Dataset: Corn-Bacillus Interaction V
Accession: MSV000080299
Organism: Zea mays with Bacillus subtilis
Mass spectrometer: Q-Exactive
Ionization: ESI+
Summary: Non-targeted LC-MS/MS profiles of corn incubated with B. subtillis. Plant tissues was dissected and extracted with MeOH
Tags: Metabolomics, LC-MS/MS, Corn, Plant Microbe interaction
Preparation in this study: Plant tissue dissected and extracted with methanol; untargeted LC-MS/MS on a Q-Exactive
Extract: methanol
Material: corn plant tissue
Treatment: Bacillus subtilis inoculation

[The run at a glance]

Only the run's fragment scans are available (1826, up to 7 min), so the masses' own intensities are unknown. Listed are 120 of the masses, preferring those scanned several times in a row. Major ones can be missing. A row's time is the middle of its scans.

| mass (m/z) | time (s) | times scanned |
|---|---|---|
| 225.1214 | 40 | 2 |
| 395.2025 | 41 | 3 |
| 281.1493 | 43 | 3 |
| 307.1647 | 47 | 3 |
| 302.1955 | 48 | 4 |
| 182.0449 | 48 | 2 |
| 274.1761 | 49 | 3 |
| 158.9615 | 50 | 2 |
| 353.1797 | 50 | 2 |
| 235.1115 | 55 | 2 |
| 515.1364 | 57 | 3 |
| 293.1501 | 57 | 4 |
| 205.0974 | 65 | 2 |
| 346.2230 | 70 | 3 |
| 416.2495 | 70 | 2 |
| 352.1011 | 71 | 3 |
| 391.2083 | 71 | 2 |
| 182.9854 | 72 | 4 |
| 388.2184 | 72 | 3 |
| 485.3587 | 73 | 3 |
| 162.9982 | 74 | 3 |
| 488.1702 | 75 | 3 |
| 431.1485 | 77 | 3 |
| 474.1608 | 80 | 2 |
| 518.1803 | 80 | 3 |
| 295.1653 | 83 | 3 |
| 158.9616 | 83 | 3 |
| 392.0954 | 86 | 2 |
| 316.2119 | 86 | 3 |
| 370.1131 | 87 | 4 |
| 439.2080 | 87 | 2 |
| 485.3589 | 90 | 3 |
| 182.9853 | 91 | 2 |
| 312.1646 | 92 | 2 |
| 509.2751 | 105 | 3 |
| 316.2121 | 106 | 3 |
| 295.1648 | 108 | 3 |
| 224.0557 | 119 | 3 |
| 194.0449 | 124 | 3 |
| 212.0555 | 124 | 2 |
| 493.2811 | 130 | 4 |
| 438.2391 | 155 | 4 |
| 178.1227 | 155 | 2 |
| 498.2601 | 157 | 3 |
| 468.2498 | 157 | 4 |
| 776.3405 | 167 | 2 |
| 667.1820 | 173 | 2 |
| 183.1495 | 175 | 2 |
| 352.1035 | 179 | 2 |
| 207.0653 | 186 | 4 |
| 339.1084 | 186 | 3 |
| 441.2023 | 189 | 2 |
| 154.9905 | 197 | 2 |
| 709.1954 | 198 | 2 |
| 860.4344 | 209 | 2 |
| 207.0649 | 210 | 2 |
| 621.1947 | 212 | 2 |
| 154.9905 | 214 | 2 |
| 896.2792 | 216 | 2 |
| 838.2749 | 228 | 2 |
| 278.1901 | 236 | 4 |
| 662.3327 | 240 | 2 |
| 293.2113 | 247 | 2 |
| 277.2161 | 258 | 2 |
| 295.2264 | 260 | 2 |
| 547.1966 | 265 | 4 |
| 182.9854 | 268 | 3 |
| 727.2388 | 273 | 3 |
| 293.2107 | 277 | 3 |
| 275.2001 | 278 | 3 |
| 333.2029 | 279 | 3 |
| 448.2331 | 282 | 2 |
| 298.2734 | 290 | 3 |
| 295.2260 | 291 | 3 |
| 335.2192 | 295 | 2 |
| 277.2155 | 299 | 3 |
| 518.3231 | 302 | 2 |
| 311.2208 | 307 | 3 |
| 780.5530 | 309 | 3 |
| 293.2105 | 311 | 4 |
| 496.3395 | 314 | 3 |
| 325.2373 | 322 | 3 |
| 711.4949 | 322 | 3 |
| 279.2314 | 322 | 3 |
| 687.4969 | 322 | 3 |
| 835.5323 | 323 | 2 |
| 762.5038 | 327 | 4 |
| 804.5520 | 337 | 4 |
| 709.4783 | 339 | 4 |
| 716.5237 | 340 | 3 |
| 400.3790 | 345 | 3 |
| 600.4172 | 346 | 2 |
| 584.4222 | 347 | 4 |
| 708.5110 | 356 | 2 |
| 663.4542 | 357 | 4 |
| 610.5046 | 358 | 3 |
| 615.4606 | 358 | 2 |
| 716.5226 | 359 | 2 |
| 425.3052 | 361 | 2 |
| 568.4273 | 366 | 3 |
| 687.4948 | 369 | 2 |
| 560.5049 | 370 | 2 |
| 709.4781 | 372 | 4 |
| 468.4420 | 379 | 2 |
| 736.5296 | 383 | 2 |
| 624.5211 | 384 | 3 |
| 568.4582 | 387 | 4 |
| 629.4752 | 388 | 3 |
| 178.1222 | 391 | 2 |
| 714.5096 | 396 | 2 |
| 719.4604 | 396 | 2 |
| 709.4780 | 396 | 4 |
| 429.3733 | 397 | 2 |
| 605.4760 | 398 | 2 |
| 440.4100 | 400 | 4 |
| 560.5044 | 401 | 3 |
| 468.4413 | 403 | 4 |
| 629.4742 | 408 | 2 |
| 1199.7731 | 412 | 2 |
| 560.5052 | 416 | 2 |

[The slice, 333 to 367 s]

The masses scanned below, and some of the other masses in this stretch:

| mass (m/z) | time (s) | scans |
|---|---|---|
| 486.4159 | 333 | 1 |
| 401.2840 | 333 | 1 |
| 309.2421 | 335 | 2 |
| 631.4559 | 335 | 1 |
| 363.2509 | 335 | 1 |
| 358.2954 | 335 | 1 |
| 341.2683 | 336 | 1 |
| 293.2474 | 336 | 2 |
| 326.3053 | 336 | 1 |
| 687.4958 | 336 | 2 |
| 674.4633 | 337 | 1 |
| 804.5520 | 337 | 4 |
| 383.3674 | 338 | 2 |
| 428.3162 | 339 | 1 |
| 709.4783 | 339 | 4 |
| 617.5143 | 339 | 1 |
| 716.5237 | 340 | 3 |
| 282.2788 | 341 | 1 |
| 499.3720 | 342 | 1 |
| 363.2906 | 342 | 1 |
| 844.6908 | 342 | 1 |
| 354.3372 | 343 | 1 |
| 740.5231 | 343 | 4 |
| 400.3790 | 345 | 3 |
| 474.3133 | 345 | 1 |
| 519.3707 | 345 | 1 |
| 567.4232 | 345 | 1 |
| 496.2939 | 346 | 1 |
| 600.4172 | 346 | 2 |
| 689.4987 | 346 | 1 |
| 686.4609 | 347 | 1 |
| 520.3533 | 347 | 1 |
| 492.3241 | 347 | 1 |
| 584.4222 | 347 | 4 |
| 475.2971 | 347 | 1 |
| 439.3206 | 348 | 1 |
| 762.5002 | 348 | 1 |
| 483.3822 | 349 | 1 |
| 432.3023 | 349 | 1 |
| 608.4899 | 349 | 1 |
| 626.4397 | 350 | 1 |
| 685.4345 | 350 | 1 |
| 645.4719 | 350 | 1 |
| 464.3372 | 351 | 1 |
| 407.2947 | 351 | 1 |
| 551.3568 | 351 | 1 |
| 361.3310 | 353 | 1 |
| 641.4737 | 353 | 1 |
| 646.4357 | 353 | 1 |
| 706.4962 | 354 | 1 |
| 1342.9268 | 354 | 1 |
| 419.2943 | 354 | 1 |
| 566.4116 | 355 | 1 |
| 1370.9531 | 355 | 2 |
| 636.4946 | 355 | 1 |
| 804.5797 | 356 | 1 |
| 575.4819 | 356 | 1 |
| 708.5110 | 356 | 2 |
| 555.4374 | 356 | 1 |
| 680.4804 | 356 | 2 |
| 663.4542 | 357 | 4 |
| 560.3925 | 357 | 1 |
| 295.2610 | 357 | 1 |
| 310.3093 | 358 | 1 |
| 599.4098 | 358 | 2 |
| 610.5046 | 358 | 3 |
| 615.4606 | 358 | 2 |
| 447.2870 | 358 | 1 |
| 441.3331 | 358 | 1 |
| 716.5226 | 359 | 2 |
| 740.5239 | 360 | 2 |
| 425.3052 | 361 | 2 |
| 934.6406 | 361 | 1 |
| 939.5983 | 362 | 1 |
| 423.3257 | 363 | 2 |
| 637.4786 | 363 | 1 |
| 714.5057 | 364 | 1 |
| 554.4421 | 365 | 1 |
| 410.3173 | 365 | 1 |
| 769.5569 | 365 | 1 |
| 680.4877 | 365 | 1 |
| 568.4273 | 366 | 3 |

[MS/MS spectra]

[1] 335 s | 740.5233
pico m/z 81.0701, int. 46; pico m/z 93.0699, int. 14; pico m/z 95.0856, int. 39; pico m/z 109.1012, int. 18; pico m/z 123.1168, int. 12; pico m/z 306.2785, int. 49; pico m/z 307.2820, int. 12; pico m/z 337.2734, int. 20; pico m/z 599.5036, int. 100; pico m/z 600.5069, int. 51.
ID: Fragments are those of a phosphatidylethanolamine. Mass fits PE 36:4, C41H74NO8P, as [M+H]+.
Fragment ions:
  81.0701: C6H9+
  93.0699: C7H9+
  95.0856: C7H11+
  109.1012: C8H13+
  123.1168: C9H15+
  306.2785: C20H36NO+
  337.2734: C21H37O3+
  599.5036: C39H67O4+

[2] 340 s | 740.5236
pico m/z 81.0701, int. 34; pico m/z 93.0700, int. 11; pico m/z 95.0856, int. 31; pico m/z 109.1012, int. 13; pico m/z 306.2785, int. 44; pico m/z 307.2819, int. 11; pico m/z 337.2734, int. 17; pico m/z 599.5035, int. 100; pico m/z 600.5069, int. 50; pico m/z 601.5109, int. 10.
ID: Ion formula C41H75NO8P+; adduct and structure open.
Fragment ions:
  81.0701: C6H9+
  93.0700: C7H9+
  95.0856: C7H11+
  109.1012: C8H13+
  306.2785: C20H36NO+
  337.2734: C21H37O3+
  599.5035: C39H67O4+

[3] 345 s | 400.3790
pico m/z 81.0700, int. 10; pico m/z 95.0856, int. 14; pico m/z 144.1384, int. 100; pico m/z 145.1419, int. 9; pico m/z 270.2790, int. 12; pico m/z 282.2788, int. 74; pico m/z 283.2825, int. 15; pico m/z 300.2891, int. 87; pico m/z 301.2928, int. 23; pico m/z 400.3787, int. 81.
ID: C24H50NO3+; most likely C24H49NO3 as [M+H]+. No structure assigned.
Fragment ions:
  81.0700: C6H9+
  95.0856: C7H11+
  144.1384: C8H18NO+
  270.2790: C17H36NO+
  282.2788: C18H36NO+
  300.2891: C18H38NO2+
  400.3787: C24H50NO3+ precursor

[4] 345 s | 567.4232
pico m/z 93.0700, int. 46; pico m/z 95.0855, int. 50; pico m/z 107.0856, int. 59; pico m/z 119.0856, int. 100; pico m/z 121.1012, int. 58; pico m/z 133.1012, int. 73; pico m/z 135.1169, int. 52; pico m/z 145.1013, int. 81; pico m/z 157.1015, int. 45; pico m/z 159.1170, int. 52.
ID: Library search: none. Formula: undetermined. Fragments with one fitting formula: 159.1170 C12H15+, 157.1015 C12H13+, 145.1013 C11H13+, 135.1169 C10H15+, 133.1012 C10H13+, 121.1012 C9H13+, 119.0856 C9H11+, 107.0856 C8H11+, 95.0855 C7H11+, 93.0700 C7H9+.

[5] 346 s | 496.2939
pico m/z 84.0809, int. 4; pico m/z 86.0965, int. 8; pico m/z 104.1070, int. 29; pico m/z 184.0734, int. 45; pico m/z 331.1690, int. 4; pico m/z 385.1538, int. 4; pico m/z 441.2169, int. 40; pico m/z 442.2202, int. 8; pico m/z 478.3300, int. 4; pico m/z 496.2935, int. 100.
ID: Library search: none. Formula: undetermined. Fragments with one fitting formula: 104.1070 C5H14NO+, 86.0965 C5H12N+, 84.0809 C5H10N+.

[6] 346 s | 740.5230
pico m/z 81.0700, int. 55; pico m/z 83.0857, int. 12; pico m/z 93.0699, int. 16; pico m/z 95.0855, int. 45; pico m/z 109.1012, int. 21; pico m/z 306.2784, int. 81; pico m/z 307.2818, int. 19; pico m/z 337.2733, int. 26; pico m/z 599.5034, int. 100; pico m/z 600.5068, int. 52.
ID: Ion formula C41H75NO8P+; adduct and structure open.
Fragment ions:
  81.0700: C6H9+
  83.0857: C6H11+
  93.0699: C7H9+
  95.0855: C7H11+
  109.1012: C8H13+
  306.2784: C20H36NO+
  337.2733: C21H37O3+
  599.5034: C39H67O4+

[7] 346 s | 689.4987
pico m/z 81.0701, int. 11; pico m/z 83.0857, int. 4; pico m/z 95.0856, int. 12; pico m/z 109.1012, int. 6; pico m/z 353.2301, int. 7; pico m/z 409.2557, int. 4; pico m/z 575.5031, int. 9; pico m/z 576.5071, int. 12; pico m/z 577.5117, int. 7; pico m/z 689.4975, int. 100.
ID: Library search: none. Formula: undetermined. Fragments with one fitting formula: 109.1012 C8H13+, 95.0856 C7H11+, 83.0857 C6H11+, 81.0701 C6H9+.

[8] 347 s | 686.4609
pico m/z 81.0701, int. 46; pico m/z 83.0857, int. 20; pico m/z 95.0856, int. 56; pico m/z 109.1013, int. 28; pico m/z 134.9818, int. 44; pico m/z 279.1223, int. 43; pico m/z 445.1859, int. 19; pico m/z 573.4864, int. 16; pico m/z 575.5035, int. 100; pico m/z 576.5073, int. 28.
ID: C40H64NO8+; most likely C40H60O8 as [M+NH4]+. No structure assigned. A better scan would help confirm this.
Fragment ions:
  81.0701: C6H9+
  83.0857: C6H11+
  95.0856: C7H11+
  109.1013: C8H13+
  279.1223: C15H19O5+
  445.1859: C24H29O8+
Candidates for C40H60O8 [M+NH4]+, with the chance of each:
  CC(C)(C)c1cc(CCC(=O)OCC2(COC(=O)CCc3cc(C(C)(C)C)c(O)c(C(C)(C)C)c3)COCOC2)cc(C(C)(C)C)c1O (in silico), p=0.15
  CC(COC=O)(COC(=O)CCc1cc(C(C)(C)C)c(O)c(C(C)(C)C)c1)COC(=O)CCc1cc(C(C)(C)C)c(O)c(C(C)(C)C)c1, p=0.04
  not listed, p=0.81

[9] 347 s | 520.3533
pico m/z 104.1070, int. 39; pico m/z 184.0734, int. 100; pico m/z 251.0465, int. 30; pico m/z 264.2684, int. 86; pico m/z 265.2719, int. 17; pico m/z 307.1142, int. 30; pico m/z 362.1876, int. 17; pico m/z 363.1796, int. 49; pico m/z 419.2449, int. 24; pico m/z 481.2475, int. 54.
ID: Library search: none. Formula: undetermined. Fragments with one fitting formula: 104.1070 C5H14NO+.

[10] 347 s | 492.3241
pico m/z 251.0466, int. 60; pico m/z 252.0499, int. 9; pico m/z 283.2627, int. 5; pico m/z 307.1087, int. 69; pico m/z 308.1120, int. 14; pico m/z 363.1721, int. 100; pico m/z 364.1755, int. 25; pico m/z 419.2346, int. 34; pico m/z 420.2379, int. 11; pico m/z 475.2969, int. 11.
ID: [M+NH4]+ of C28H43O4P; best candidate, uncertain: bis(2,4-ditert-butylphenyl) hydrogen phosphate, CC(C)(C)c1ccc(OP(=O)(O)Oc2ccc(C(C)(C)C)cc2C(C)(C)C)c(C(C)(C)C)c1.
Fragment ions:
  251.0466: C12H12O4P+
  307.1087: C16H20O4P+
  363.1721: C20H28O4P+
  419.2346: C24H36O4P+ (loss of C4H11N)
  475.2969: C28H44O4P+ (loss of NH3)
Candidates for C28H43O4P [M+NH4]+, with the chance of each:
  bis(2,4-ditert-butylphenyl) hydrogen phosphate, CC(C)(C)c1ccc(OP(=O)(O)Oc2ccc(C(C)(C)C)cc2C(C)(C)C)c(C(C)(C)C)c1, p=0.64
  bis(2,6-ditert-butylphenyl) hydrogen phosphate, CC(C)(C)c1cccc(C(C)(C)C)c1OP(=O)(O)Oc1c(C(C)(C)C)cccc1C(C)(C)C, p=0.04
  bis(3,5-ditert-butylphenyl) hydrogen phosphate, CC(C)(C)c1cc(OP(=O)(O)Oc2cc(C(C)(C)C)cc(C(C)(C)C)c2)cc(C(C)(C)C)c1, p=0.03
  not listed, p=0.29

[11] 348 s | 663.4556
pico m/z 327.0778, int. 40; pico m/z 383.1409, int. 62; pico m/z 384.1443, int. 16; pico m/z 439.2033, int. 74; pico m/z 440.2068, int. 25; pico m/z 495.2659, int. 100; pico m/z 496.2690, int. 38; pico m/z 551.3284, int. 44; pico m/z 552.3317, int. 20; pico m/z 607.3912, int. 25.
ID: Level 2: Tris(2,4-di-tert-butylphenyl)phosphate | C42H63O4P | [M+H]+ | CC(C)(C)c1ccc(OP(=O)(Oc2ccc(C(C)(C)C)cc2C(C)(C)C)Oc2ccc(C(C)(C)C)cc2C(C)(C)C)c(C(C)(C)C)c1.
Fragment ions:
  327.0778: C18H16O4P+
  383.1409: C22H24O4P+
  439.2033: C26H32O4P+
  495.2659: C30H40O4P+
  551.3284: C34H48O4P+
  607.3912: C38H56O4P+ (loss of C4H8)

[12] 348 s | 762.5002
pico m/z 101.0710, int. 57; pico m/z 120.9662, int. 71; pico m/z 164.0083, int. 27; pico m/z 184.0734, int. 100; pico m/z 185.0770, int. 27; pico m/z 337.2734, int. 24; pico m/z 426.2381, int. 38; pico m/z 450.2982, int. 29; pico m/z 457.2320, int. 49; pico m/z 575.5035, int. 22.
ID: Ion formula probably C41H74NNaO8P+. A better scan would help confirm this.
Fragment ions:
  164.0083: C2H8NNaO4P+
  426.2381: C20H38NNaO5P+
  457.2320: C21H39NaO7P+

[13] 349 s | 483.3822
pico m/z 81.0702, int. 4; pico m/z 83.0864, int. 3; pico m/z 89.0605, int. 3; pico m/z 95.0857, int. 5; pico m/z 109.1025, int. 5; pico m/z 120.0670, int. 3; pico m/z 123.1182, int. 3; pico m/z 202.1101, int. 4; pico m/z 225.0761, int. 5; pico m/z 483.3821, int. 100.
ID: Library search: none. Formula: undetermined. Fragments with one fitting formula: 95.0857 C7H11+, 89.0605 C4H9O2+, 83.0864 C6H11+, 81.0702 C6H9+.

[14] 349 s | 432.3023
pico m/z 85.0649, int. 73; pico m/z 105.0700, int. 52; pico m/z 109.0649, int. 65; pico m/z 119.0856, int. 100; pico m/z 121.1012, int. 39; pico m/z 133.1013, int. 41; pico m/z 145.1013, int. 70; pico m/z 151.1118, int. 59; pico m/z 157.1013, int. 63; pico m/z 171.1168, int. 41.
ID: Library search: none. Formula candidates: C26H43NO2P+, score 0.12. Fragments with one fitting formula: 171.1168 C13H15+, 157.1013 C12H13+, 145.1013 C11H13+, 133.1013 C10H13+, 121.1012 C9H13+, 119.0856 C9H11+, 105.0700 C8H9+, 85.0649 C5H9O+.

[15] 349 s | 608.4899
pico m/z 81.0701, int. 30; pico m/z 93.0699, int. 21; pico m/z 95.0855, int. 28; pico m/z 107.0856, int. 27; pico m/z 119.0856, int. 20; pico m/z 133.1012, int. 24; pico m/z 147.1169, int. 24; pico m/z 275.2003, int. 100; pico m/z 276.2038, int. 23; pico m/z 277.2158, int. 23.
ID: Ion formula probably C36H66NO6+.
Fragment ions:
  81.0701: C6H9+
  93.0699: C7H9+
  95.0855: C7H11+
  107.0856: C8H11+
  119.0856: C9H11+
  133.1012: C10H13+
  147.1169: C11H15+
  275.2003: C18H27O2+
  277.2158: C18H29O2+

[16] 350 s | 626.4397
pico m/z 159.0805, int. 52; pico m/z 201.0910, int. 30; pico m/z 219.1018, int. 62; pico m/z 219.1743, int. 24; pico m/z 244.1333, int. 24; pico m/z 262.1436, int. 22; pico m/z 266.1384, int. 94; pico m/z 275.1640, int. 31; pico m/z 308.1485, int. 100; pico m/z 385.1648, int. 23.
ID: Ion formula probably C38H60NO6+. A better scan would help confirm this.
Fragment ions:
  159.0805: C11H11O+
  201.0910: C13H13O2+
  219.1018: C13H15O3+
  219.1743: C15H23O+
  244.1333: C15H18NO2+
  262.1436: C15H20NO3+
  266.1384: C14H20NO4+
  275.1640: C17H23O3+
  308.1485: C16H22NO5+
  385.1648: C22H25O6+

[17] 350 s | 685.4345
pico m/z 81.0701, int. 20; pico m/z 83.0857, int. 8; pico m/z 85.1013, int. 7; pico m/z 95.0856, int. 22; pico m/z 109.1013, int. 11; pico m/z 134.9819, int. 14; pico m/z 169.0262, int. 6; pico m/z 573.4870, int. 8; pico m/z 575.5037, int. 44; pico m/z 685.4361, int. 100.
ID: Ion formula C42H63NaO4P+; adduct and structure open. Class: Organic phosphoric acids and derivatives. This ion alone may not settle the call.
Fragment ions:
  81.0701: C6H9+
  83.0857: C6H11+
  85.1013: C6H13+
  95.0856: C7H11+
  109.1013: C8H13+
  134.9819: CH5NaO4P+
  685.4361: C42H63NaO4P+ precursor

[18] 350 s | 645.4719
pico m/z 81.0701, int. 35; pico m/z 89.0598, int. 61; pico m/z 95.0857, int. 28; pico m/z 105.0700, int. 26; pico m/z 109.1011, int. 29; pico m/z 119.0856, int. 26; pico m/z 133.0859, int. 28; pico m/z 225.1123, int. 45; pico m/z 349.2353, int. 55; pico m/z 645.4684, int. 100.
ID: C37H66NaO7+; most likely C37H66O7 as [M+Na]+. No structure assigned. A better scan would help confirm this.
Fragment ions:
  81.0701: C6H9+
  95.0857: C7H11+
  105.0700: C8H9+
  109.1011: C8H13+
  119.0856: C9H11+
  225.1123: C12H17O4+
  349.2353: C19H34NaO4+
  645.4684: C37H66NaO7+ precursor

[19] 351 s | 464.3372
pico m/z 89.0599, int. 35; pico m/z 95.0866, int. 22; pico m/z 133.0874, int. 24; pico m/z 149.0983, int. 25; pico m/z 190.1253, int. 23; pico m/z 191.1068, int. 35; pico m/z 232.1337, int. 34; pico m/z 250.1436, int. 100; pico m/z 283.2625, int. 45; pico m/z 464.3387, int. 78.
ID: Ion formula probably C27H46NO5+. A better scan would help confirm this.
Fragment ions:
  95.0866: C7H11+
  191.1068: C12H15O2+
  232.1337: C14H18NO2+
  250.1436: C14H20NO3+
  283.2625: C18H35O2+
  464.3387: C27H46NO5+ precursor

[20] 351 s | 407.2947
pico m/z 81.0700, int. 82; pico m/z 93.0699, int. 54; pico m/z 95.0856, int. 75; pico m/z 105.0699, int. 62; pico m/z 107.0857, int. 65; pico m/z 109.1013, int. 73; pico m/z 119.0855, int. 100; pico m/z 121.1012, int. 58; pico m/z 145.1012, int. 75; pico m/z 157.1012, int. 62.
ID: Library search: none. Formula: undetermined. Fragments with one fitting formula: 157.1012 C12H13+, 145.1012 C11H13+, 121.1012 C9H13+, 119.0855 C9H11+, 109.1013 C8H13+, 107.0857 C8H11+, 105.0699 C8H9+, 95.0856 C7H11+, 93.0699 C7H9+, 81.0700 C6H9+.

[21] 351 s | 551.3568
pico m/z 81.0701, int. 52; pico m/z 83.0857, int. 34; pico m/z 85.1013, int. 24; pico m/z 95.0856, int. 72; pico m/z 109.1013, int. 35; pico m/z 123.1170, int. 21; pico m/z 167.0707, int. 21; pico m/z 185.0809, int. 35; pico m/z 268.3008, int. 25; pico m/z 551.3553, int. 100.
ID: C29H52NaO8+; most likely C29H52O8 as [M+Na]+. No structure assigned. A better scan would help confirm this.
Fragment ions:
  81.0701: C6H9+
  83.0857: C6H11+
  85.1013: C6H13+
  95.0856: C7H11+
  109.1013: C8H13+
  123.1170: C9H15+
  167.0707: C9H11O3+
  185.0809: C9H13O4+
  551.3553: C29H52NaO8+ precursor

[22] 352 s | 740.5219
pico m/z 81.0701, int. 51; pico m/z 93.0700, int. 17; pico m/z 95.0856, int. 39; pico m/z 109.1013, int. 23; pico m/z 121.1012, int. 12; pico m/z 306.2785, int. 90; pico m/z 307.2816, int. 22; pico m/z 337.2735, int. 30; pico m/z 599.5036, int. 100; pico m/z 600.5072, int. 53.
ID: [M+H]+ of PE 36:4, C41H74NO8P (rule-based lipid annotation). Only the total of carbons and double bonds is known.
Fragment ions:
  81.0701: C6H9+
  93.0700: C7H9+
  95.0856: C7H11+
  109.1013: C8H13+
  121.1012: C9H13+
  306.2785: C20H36NO+
  337.2735: C21H37O3+
  599.5036: C39H67O4+

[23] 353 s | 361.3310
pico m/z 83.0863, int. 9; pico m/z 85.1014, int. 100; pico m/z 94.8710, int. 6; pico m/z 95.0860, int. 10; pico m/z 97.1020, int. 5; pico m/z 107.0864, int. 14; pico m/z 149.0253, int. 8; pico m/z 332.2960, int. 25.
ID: Ion formula probably C21H45O4+.
Fragment ions:
  83.0863: C6H11+
  85.1014: C6H13+
  95.0860: C7H11+
  97.1020: C7H13+
  107.0864: C8H11+
Candidates for C21H44O4 [M+H]+, with the chance of each:
  1-O-(2R-hydroxy-octadecyl)-glycerol, CCCCCCCCCCCCCCCCC(O)COCC(O)CO, p=0.17
  3-(1-hydroxyoctadecan-2-yloxy)propane-1,2-diol, CCCCCCCCCCCCCCCCC(CO)OCC(O)CO, p=0.04
  1,9-dihexoxynonane-1,9-diol, CCCCCCOC(O)CCCCCCCC(O)OCCCCCC, p=0.04
  not listed, p=0.75

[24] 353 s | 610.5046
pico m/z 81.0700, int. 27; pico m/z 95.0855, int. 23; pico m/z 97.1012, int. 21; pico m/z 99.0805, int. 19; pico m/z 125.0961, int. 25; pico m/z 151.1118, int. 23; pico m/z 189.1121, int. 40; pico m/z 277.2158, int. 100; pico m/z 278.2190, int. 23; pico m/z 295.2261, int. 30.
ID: C36H68NO6+; most likely C36H64O6 as [M+NH4]+. No structure assigned.
Fragment ions:
  81.0700: C6H9+
  95.0855: C7H11+
  97.1012: C7H13+
  99.0805: C6H11O+
  125.0961: C8H13O+
  151.1118: C10H15O+
  189.1121: C9H17O4+
  277.2158: C18H29O2+
  295.2261: C18H31O3+

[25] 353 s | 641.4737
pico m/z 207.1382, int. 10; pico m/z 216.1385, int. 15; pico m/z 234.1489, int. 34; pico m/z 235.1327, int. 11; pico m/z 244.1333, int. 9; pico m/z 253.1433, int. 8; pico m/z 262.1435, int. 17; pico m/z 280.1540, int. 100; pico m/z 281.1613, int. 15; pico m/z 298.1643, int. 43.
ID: Ion formula probably C35H65N2O8+.
Fragment ions:
  207.1382: C13H19O2+
  216.1385: C14H18NO+
  234.1489: C14H20NO2+
  235.1327: C14H19O3+
  244.1333: C15H18NO2+
  253.1433: C14H21O4+
  262.1435: C15H20NO3+
  280.1540: C15H22NO4+
  281.1613: C15H23NO4+•
  298.1643: C15H24NO5+

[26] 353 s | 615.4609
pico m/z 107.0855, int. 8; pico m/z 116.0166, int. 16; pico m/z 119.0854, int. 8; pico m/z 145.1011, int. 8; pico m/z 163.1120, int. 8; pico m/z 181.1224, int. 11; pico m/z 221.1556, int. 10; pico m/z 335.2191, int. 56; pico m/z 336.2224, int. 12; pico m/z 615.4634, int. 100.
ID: Comes out with scan 24, and together they fit one molecule, C36H64O6, as [M+NH4]+ there and [M+Na]+ here. So this ion is probably C36H64NaO6+.
Fragment ions:
  107.0855: C8H11+
  119.0854: C9H11+
  145.1011: C11H13+
  163.1120: C11H15O+
  181.1224: C11H17O2+
  335.2191: C18H32NaO4+
  615.4634: C36H64NaO6+ precursor

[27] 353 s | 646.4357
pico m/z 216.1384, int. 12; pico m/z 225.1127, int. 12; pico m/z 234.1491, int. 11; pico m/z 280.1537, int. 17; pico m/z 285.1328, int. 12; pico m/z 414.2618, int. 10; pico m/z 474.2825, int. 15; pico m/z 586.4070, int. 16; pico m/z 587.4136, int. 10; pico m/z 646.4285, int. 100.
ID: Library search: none. Formula: undetermined.

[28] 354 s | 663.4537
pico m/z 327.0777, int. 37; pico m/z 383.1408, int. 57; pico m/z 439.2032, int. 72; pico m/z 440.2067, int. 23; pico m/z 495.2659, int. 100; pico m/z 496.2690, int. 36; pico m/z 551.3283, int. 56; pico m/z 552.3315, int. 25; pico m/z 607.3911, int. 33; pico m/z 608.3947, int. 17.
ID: [M+H]+, C42H63O4P, CC(C)(C)c1ccc(OP(=O)(Oc2ccc(C(C)(C)C)cc2C(C)(C)C)Oc2ccc(C(C)(C)C)cc2C(C)(C)C)c(C(C)(C)C)c1, Tris(2,4-di-tert-butylphenyl)phosphate [level 2] A positional isomer or stereoisomer could give the same spectrum.
Fragment ions:
  327.0777: C18H16O4P+
  383.1408: C22H24O4P+
  439.2032: C26H32O4P+
  495.2659: C30H40O4P+
  551.3283: C34H48O4P+
  607.3911: C38H56O4P+ (loss of C4H8)

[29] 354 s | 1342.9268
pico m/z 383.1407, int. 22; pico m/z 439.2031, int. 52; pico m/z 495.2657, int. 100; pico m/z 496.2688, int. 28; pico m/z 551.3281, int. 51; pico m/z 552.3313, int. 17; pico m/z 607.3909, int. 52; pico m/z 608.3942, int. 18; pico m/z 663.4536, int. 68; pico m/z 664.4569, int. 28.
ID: Elutes with scan 11, and the two masses fit one molecule, C42H63O4P, as [M+H]+ there and [2M+NH4]+ here. So this ion is probably C84H130NO8P2+.

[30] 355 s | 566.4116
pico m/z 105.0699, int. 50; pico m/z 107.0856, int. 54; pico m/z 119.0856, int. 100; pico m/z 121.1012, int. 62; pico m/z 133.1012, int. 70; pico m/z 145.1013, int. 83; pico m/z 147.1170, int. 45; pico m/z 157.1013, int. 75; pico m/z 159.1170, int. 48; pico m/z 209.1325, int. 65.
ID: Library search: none. Formula: undetermined. Fragments with one fitting formula: 159.1170 C12H15+, 157.1013 C12H13+, 147.1170 C11H15+, 145.1013 C11H13+, 133.1012 C10H13+, 121.1012 C9H13+, 119.0856 C9H11+, 107.0856 C8H11+, 105.0699 C8H9+.

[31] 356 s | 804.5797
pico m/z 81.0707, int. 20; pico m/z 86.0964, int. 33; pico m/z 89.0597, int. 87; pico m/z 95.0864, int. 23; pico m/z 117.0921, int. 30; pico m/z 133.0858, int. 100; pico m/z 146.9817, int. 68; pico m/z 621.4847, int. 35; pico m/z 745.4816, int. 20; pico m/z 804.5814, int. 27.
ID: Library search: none. Formula: undetermined. Fragments with one fitting formula: 95.0864 C7H11+, 89.0597 C4H9O2+, 86.0964 C5H12N+, 81.0707 C6H9+.

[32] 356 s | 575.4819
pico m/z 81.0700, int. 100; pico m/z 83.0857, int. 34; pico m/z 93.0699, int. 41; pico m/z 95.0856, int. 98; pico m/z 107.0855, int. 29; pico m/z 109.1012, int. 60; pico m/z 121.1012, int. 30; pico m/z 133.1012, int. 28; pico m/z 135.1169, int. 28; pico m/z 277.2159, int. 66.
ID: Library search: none. Formula candidates: C40H63O2+, score 0.86. Assuming C40H63O2+: assigned product ions: 277.2159 C18H29O2+, 135.1169 C10H15+, 133.1012 C10H13+, 121.1012 C9H13+, 109.1012 C8H13+, 107.0855 C8H11+, 95.0856 C7H11+, 93.0699 C7H9+, 83.0857 C6H11+, 81.0700 C6H9+.

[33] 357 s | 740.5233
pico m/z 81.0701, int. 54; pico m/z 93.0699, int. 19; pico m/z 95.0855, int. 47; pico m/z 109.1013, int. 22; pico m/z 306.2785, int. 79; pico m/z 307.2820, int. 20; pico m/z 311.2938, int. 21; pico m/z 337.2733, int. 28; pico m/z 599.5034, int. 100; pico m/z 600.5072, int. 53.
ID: Lipid: PE 36:4 (C41H74NO8P, [M+H]+).
Fragment ions:
  81.0701: C6H9+
  93.0699: C7H9+
  95.0855: C7H11+
  109.1013: C8H13+
  306.2785: C20H36NO+
  311.2938: C20H39O2+
  337.2733: C21H37O3+
  599.5034: C39H67O4+

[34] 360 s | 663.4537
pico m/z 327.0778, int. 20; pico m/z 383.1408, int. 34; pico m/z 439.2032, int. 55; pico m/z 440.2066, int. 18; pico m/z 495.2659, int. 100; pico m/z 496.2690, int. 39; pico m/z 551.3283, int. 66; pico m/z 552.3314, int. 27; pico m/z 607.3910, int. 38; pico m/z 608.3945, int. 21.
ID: Tris(2,4-di-tert-butylphenyl)phosphate, C42H63O4P, [M+H]+, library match (level 2). SMILES CC(C)(C)c1ccc(OP(=O)(Oc2ccc(C(C)(C)C)cc2C(C)(C)C)Oc2ccc(C(C)(C)C)cc2C(C)(C)C)c(C(C)(C)C)c1.
Fragment ions:
  327.0778: C18H16O4P+
  383.1408: C22H24O4P+
  439.2032: C26H32O4P+
  495.2659: C30H40O4P+
  551.3283: C34H48O4P+
  607.3910: C38H56O4P+ (loss of C4H8)

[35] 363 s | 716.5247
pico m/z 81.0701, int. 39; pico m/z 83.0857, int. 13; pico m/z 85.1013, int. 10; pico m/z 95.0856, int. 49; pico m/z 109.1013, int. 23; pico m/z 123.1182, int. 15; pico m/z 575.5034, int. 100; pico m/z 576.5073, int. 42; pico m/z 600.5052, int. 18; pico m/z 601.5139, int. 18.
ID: phosphatidylethanolamine; PE 34:2; C39H74NO8P; [M+H]+. Only the total of carbons and double bonds is known.
Fragment ions:
  81.0701: C6H9+
  83.0857: C6H11+
  85.1013: C6H13+
  95.0856: C7H11+
  109.1013: C8H13+
  575.5034: C37H67O4+

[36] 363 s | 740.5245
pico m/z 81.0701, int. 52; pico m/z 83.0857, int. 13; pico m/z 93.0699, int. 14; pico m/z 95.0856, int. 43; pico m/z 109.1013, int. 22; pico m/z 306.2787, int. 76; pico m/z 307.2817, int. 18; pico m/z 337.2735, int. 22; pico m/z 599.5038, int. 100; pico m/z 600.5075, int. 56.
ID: Fragments are those of a phosphatidylethanolamine. Mass fits PE 36:4, C41H74NO8P, as [M+H]+. Sum composition; the individual chains are not resolved.
Fragment ions:
  81.0701: C6H9+
  83.0857: C6H11+
  93.0699: C7H9+
  95.0856: C7H11+
  109.1013: C8H13+
  306.2787: C20H36NO+
  337.2735: C21H37O3+
  599.5038: C39H67O4+

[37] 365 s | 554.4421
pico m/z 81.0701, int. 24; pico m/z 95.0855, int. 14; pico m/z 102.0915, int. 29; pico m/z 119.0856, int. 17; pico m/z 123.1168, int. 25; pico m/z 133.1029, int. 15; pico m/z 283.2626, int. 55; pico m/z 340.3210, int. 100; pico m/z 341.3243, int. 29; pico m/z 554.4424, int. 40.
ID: Ion formula probably C32H60NO6+.
Fragment ions:
  81.0701: C6H9+
  95.0855: C7H11+
  102.0915: C5H12NO+
  119.0856: C9H11+
  123.1168: C9H15+
  283.2626: C18H35O2+
  340.3210: C21H42NO2+
  554.4424: C32H60NO6+ precursor

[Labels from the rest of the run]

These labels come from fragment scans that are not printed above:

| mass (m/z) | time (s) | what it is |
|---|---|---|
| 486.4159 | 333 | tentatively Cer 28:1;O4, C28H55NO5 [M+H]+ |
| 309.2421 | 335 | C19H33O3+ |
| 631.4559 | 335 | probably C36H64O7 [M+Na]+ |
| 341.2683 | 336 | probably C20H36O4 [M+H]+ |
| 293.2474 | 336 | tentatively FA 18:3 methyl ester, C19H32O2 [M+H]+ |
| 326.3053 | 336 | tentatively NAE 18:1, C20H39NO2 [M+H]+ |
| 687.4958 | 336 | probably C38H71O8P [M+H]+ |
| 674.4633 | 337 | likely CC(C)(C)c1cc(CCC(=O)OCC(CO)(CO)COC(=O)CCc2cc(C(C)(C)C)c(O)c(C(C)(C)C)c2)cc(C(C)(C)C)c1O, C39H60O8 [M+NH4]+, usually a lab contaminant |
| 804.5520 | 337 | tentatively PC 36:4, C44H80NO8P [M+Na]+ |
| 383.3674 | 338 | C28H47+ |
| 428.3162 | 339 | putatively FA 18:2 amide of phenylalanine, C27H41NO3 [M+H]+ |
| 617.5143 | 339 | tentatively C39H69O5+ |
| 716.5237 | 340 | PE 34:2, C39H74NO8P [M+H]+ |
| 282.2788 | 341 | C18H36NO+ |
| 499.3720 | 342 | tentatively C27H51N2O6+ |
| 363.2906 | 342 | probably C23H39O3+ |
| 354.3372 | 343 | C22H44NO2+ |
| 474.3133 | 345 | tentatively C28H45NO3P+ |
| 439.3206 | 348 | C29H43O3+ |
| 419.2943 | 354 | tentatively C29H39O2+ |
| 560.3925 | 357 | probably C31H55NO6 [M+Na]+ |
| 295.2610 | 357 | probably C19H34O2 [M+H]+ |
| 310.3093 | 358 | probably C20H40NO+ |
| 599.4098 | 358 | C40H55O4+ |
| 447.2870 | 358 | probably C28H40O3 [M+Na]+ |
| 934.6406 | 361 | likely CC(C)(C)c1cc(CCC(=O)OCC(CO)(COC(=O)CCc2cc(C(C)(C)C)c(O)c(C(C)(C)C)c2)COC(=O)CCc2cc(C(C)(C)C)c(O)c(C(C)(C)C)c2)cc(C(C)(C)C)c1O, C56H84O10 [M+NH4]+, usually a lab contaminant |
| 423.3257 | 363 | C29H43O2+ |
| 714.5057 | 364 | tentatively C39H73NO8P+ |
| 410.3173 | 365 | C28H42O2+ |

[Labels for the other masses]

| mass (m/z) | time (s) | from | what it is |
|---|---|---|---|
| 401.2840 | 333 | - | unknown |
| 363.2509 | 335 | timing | probably [M+Na]+ of the molecule that gives 341.2683 (C20H36O4) |
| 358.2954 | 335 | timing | probably [M+NH4]+ of the molecule that gives 341.2683 (C20H36O4) |
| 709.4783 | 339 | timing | probably [M+Na]+ of the molecule that gives 687.4958 (C38H71O8P) |
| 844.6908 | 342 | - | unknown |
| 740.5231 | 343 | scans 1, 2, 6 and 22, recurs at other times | PE 36:4, C41H74NO8P [M+H]+ (perhaps background, or a peak's tail) |
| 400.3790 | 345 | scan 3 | probably C24H49NO3 [M+H]+ |
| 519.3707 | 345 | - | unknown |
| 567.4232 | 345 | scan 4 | unknown |
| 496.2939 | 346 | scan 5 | unknown |
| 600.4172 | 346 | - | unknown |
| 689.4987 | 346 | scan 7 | unknown |
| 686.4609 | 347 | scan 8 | probably C40H60O8 [M+NH4]+ |
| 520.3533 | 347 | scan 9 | unknown |
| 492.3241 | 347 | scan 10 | tentatively bis(2,4-ditert-butylphenyl) hydrogen phosphate, C28H43O4P [M+NH4]+, usually a lab contaminant |
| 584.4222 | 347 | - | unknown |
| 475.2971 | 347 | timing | probably [M+H]+ of the molecule that gives 492.3241 (C28H43O4P), usually a lab contaminant |
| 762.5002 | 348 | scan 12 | tentatively C41H74NNaO8P+ |
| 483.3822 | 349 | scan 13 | unknown |
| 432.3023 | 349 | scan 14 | unknown |
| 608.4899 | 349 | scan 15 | tentatively C36H66NO6+ |
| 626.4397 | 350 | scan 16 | tentatively C38H60NO6+ |
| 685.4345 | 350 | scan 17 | probably C42H63NaO4P+ |
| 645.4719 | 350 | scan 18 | probably C37H66O7 [M+Na]+ |
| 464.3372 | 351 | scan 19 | tentatively C27H46NO5+ |
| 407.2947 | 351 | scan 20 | unknown |
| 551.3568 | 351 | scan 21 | probably C29H52O8 [M+Na]+ |
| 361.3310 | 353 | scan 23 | tentatively C21H45O4+ |
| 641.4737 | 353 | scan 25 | tentatively C35H65N2O8+ |
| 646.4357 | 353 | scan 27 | unknown |
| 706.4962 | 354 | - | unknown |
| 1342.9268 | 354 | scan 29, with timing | probably [2M+NH4]+ of the molecule that gives 663.4542 (putatively Tris(2,4-di-tert-butylphenyl)phosphate), usually a lab contaminant |
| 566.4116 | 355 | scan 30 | unknown |
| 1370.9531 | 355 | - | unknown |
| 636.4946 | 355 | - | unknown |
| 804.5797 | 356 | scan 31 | unknown |
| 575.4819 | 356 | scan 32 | unknown |
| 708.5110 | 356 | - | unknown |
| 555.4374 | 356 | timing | probably [M+NH4]+ of the molecule that gives 560.3925 (C31H55NO6) |
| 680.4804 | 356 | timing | probably [M+NH4]+ of the molecule that gives 663.4542 (putatively Tris(2,4-di-tert-butylphenyl)phosphate), usually a lab contaminant |
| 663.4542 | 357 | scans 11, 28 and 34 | putatively Tris(2,4-di-tert-butylphenyl)phosphate, C42H63O4P [M+H]+, usually a lab contaminant |
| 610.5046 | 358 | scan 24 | probably C36H64O6 [M+NH4]+ |
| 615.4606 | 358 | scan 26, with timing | probably [M+Na]+ of the molecule that gives 610.5046 (C36H64O6) |
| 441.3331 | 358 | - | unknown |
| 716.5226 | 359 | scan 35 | PE 34:2, C39H74NO8P [M+H]+ |
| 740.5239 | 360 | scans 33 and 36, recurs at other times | PE 36:4, C41H74NO8P [M+H]+ (perhaps background, or a peak's tail) |
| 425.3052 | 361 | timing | probably [M+H]+ of the molecule that gives 447.2870 (C28H40O3) |
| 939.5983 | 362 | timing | probably [M+Na]+ of the molecule that gives 934.6406 (C56H84O10), usually a lab contaminant |
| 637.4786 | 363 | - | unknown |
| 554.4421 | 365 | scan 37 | tentatively C32H60NO6+ |
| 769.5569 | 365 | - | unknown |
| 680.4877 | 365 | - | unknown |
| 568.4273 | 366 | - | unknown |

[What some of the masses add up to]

- At 336 s, 3 masses probably come from one molecule, C20H36O4: 341.2683 [M+H]+, 363.2509 [M+Na]+ and 358.2954 [M+NH4]+.
- At 336 s, 2 masses probably come from one molecule, C38H71O8P: 687.4958 [M+H]+ and 709.4783 [M+Na]+.
- At 347 s, 2 masses probably come from one molecule, tentatively bis(2,4-ditert-butylphenyl) hydrogen phosphate (C28H43O4P), usually a lab contaminant: 492.3241 [M+NH4]+ and 475.2971 [M+H]+.
- At 357 s, 3 masses probably come from one molecule, putatively Tris(2,4-di-tert-butylphenyl)phosphate (C42H63O4P), usually a lab contaminant: 663.4542 [M+H]+, 680.4804 [M+NH4]+ and 1342.9268 [2M+NH4]+.
- At 357 s, 2 masses probably come from one molecule, C31H55NO6: 560.3925 [M+Na]+ and 555.4374 [M+NH4]+.
- At 358 s, 2 masses probably come from one molecule, C36H64O6: 610.5046 [M+NH4]+ and 615.4606 [M+Na]+.
- At 358 s, 2 masses probably come from one molecule, C28H40O3: 447.2870 [M+Na]+ and 425.3052 [M+H]+.
- At 361 s, 2 masses probably come from one molecule, likely CC(C)(C)c1cc(CCC(=O)OCC(CO)(COC(=O)CCc2cc(C(C)(C)C)c(O)c(C(C)(C)C)c2)COC(=O)CCc2cc(C(C)(C)C)c(O)c(C(C)(C)C)c2)cc(C(C)(C)C)c1O (C56H84O10), usually a lab contaminant: 934.6406 [M+NH4]+ and 939.5983 [M+Na]+.